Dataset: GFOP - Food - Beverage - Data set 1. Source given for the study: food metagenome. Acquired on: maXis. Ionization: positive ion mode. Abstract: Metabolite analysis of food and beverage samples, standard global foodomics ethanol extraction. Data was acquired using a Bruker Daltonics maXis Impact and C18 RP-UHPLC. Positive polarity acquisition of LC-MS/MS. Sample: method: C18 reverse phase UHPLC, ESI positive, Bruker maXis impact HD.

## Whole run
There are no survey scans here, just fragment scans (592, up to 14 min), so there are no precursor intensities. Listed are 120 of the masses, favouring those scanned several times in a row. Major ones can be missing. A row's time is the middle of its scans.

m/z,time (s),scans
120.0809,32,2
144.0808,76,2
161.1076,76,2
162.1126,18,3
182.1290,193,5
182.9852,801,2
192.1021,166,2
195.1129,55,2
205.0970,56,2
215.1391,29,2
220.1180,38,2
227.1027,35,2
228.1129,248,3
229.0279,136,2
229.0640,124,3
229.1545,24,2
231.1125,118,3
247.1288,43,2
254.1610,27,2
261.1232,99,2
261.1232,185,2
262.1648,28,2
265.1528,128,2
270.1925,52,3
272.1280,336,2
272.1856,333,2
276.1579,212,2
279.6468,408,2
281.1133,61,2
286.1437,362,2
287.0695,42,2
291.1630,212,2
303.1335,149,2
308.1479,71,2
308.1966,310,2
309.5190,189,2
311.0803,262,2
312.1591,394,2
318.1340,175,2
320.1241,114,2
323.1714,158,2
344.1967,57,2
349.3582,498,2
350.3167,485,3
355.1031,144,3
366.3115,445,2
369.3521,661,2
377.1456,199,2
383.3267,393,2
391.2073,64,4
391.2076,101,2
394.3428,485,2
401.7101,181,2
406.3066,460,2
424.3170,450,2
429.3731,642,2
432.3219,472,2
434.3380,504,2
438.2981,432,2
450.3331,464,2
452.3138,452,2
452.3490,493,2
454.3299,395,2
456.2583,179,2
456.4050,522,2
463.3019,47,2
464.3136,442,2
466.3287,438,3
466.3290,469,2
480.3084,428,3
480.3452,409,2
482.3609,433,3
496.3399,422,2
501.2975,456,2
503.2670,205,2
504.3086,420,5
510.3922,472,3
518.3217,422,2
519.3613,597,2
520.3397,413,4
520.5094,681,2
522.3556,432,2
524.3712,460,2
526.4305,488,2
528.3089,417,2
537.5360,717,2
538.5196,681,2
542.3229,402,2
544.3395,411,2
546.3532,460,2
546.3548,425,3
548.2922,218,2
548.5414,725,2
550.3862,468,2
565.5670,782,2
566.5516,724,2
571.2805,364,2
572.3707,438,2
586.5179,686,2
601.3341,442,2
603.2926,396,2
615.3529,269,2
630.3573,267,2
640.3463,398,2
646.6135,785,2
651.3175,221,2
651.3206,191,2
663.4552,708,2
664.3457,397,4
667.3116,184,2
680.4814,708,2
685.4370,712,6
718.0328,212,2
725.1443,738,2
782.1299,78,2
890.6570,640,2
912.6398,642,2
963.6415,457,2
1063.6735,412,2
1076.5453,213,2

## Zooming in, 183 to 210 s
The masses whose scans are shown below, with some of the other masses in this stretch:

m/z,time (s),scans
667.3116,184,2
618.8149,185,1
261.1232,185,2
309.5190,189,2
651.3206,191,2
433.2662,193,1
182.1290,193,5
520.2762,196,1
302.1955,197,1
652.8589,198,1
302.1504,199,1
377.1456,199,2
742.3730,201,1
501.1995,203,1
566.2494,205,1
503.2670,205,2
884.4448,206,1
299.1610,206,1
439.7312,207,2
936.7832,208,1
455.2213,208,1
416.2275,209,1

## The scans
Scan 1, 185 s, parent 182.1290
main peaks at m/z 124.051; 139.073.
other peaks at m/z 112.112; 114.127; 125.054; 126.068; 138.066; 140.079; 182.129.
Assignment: C9H16N3O+; most likely C9H15N3O as [M+H]+. No structure assigned. This scan alone may not settle the call.

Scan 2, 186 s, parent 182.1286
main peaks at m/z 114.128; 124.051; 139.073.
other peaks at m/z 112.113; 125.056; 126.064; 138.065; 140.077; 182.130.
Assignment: C9H16N3O+; most likely C9H15N3O as [M+H]+. No structure assigned. This scan alone may not settle the call.

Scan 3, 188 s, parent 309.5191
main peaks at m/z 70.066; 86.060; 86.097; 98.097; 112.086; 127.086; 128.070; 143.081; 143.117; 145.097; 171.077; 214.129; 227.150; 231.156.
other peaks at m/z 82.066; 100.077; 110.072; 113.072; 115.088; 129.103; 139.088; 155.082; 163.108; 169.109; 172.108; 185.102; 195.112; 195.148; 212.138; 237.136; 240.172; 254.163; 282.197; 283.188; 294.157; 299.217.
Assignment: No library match. No confident formula. Small ions: 98.097 C6H12N+, 86.097 C5H12N+, 86.060 C4H8NO+.

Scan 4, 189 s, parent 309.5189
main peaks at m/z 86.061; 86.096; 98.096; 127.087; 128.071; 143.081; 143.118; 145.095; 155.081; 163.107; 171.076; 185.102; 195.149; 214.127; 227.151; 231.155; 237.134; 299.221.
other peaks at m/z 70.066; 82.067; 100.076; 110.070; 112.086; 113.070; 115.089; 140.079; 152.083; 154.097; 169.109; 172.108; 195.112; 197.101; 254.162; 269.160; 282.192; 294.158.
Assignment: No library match. No confident formula. Small ions: 100.076 C5H10NO+, 86.096 C5H12N+.

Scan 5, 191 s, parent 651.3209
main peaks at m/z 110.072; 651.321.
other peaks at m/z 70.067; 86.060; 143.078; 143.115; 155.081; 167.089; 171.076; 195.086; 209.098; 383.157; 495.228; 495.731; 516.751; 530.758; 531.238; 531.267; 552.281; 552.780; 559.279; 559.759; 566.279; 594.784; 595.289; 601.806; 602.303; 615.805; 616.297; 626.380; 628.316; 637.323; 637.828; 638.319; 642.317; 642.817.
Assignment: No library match. No confident formula. Small ions: 171.076 C7H11N2O3+, 86.060 C4H8NO+.

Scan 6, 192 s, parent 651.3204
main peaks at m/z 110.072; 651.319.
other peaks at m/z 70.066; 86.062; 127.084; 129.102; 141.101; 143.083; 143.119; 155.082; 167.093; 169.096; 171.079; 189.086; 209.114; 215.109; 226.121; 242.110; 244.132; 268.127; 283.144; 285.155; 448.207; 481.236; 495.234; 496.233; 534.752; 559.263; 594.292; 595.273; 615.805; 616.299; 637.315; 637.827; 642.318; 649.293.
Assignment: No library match. No confident formula. Small ions: 167.093 C7H11N4O+, 129.102 C6H13N2O+, 110.072 C5H8N3+.

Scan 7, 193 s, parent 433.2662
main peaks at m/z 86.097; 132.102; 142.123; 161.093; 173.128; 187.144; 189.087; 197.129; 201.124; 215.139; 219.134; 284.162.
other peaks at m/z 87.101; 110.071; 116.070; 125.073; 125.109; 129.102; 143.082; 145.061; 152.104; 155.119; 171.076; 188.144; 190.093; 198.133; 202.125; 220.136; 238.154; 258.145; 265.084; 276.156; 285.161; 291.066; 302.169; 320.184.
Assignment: Fragments: 219.134 C9H19N2O4+, 187.144 C9H19N2O2+, 161.093 C6H13N2O3+, 86.097 C5H12N+. C19H37N4O7+; most likely C19H36N4O7 as [M+H]+. No structure assigned.

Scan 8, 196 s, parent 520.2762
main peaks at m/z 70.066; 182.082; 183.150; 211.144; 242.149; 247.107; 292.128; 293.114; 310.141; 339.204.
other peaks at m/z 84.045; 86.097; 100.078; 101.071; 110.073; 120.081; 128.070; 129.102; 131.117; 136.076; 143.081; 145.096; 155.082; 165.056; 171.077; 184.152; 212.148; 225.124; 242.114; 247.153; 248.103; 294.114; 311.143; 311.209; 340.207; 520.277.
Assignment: C25H38N5O7+; most likely C25H37N5O7 as [M+H]+. No structure assigned.
Possible structures for C25H37N5O7 [M+H]+ (probability): CC(C)CC(NC(=O)C1CCCN1)C(=O)NC(CCC(N)=O)C(=O)NC(Cc1ccc(O)cc1)C(=O)O (in silico) (0.07) | CCC(C)C(NC(=O)C1CCCN1)C(=O)NC(CCC(N)=O)C(=O)NC(Cc1ccc(O)cc1)C(=O)O (in silico) (0.07) | none of these (0.86)

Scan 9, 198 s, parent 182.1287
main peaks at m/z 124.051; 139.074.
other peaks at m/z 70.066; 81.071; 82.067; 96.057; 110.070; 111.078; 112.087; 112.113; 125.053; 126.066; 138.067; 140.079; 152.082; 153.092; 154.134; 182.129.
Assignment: Fragment formulas: 126.066 C5H8N3O+, 124.051 C5H6N3O+. C9H16N3O+; most likely C9H15N3O as [M+H]+. No structure assigned.

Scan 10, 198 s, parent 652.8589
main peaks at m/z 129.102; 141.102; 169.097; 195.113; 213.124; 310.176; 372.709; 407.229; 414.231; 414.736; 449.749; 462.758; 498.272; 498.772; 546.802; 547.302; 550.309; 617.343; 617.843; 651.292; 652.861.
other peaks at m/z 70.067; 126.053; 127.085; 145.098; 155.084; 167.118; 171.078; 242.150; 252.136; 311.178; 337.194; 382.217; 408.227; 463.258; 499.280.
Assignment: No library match. No confident formula. Small ions: 169.097 C8H13N2O2+, 167.118 C9H15N2O+, 145.098 C6H13N2O2+.

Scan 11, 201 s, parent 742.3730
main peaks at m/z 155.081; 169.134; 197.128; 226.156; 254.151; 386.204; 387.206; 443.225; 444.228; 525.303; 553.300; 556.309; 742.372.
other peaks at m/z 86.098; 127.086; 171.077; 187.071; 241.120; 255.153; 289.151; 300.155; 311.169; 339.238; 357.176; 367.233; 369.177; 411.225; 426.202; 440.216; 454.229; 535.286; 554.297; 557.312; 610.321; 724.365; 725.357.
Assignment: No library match. Tentative formulas, best first: C40H49FN7O6+, score 0.88. If right, neutral C40H48FN7O6, [M+H]+. Assuming C40H49FN7O6+: peaks explained: 169.134 C9H17N2O+, 155.081 C7H11N2O2+.

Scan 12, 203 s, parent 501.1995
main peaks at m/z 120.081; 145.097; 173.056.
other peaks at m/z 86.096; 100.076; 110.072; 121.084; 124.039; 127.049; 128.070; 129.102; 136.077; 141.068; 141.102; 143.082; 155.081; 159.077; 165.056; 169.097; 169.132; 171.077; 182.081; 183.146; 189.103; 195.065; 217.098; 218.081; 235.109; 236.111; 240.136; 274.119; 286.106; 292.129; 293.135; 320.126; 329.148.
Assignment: Ion formula probably C27H30N2NaO6+. Another ion of the same compound would help confirm this.

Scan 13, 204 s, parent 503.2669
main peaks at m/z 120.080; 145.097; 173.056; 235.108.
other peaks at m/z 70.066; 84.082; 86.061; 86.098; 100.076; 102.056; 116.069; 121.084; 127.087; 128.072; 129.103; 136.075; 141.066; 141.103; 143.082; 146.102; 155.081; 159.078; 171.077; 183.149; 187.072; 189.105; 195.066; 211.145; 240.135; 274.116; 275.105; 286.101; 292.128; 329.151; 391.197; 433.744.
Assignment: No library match. No confident formula. Small ions: 173.056 C6H9N2O4+, 145.097 C6H13N2O2+, 129.103 C6H13N2O+, 120.080 C8H10N+, 100.076 C5H10NO+.

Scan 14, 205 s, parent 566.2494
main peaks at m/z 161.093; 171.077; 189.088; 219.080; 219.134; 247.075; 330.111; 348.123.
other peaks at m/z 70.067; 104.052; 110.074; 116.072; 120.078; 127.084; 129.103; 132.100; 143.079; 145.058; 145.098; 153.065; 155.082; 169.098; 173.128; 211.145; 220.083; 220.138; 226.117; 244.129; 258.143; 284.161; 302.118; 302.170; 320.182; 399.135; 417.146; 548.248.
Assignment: Assigned ions: 219.134 C9H19N2O4+, 189.088 C7H13N2O4+, 171.077 C7H11N2O3+, 161.093 C6H13N2O3+. C22H40N5O10S+; most likely C22H39N5O10S as [M+H]+. No structure assigned.

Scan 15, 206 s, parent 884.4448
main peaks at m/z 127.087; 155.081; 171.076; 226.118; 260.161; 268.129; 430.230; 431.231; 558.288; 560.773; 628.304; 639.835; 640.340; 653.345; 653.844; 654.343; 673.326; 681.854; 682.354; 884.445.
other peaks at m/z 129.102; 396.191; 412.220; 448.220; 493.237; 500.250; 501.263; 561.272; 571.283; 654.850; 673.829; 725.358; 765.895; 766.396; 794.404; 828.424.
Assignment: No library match. No confident formula. Small ions: 171.076 C7H11N2O3+, 155.081 C7H11N2O2+, 127.087 C6H11N2O+.

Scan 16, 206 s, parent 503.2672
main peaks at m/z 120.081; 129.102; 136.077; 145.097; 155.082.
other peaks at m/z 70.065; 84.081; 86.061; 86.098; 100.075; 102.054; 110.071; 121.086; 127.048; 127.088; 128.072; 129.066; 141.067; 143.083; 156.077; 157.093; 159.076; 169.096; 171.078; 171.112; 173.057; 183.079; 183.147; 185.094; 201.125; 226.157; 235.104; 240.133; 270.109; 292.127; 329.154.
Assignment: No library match. No confident formula. Small ions: 155.082 C7H11N2O2+, 145.097 C6H13N2O2+, 120.081 C8H10N+, 110.071 C5H8N3+, 100.075 C5H10NO+.

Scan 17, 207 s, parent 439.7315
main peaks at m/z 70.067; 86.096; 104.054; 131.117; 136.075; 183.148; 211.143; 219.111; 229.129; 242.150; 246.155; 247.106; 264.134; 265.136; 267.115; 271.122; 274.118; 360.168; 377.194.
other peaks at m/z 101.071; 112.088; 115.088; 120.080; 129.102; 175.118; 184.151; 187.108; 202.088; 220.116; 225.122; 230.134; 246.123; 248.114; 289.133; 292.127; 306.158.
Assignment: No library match. No confident formula. Small ions: 101.071 C4H9N2O+, 86.096 C5H12N+.

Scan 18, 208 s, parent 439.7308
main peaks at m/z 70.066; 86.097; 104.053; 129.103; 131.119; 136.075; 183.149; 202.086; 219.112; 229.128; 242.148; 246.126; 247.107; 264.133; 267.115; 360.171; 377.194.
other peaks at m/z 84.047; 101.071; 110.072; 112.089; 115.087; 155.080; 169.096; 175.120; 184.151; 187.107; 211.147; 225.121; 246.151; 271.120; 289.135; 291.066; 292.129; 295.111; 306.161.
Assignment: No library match. No confident formula. Small ions: 115.087 C5H11N2O+, 101.071 C4H9N2O+, 86.097 C5H12N+.

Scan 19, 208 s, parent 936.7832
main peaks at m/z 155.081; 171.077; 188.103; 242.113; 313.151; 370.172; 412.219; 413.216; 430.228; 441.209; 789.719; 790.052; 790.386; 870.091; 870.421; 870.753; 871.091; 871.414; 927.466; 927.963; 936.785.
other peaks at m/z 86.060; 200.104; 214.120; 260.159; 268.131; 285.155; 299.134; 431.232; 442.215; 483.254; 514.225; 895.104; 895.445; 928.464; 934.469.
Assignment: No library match. No confident formula. Small ions: 171.077 C7H11N2O3+, 86.060 C4H8NO+.

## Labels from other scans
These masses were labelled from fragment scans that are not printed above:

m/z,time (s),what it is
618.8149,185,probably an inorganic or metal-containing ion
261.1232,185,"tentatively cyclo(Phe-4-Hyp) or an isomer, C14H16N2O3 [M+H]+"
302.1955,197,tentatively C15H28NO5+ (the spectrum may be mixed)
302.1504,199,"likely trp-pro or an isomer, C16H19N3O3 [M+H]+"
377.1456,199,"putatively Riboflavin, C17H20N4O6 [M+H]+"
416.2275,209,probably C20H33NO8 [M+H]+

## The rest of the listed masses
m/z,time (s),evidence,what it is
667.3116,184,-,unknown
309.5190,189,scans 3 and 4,unknown
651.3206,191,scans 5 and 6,unknown
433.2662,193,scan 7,probably C19H36N4O7 [M+H]+
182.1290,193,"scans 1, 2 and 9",probably C9H15N3O [M+H]+
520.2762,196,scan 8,probably C25H37N5O7 [M+H]+
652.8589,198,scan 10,unknown
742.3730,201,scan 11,unknown
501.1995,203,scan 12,tentatively C27H30N2NaO6+
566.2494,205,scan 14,probably C22H39N5O10S [M+H]+
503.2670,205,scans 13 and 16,unknown
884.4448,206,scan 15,unknown
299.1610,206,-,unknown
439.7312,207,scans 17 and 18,unknown
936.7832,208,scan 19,unknown
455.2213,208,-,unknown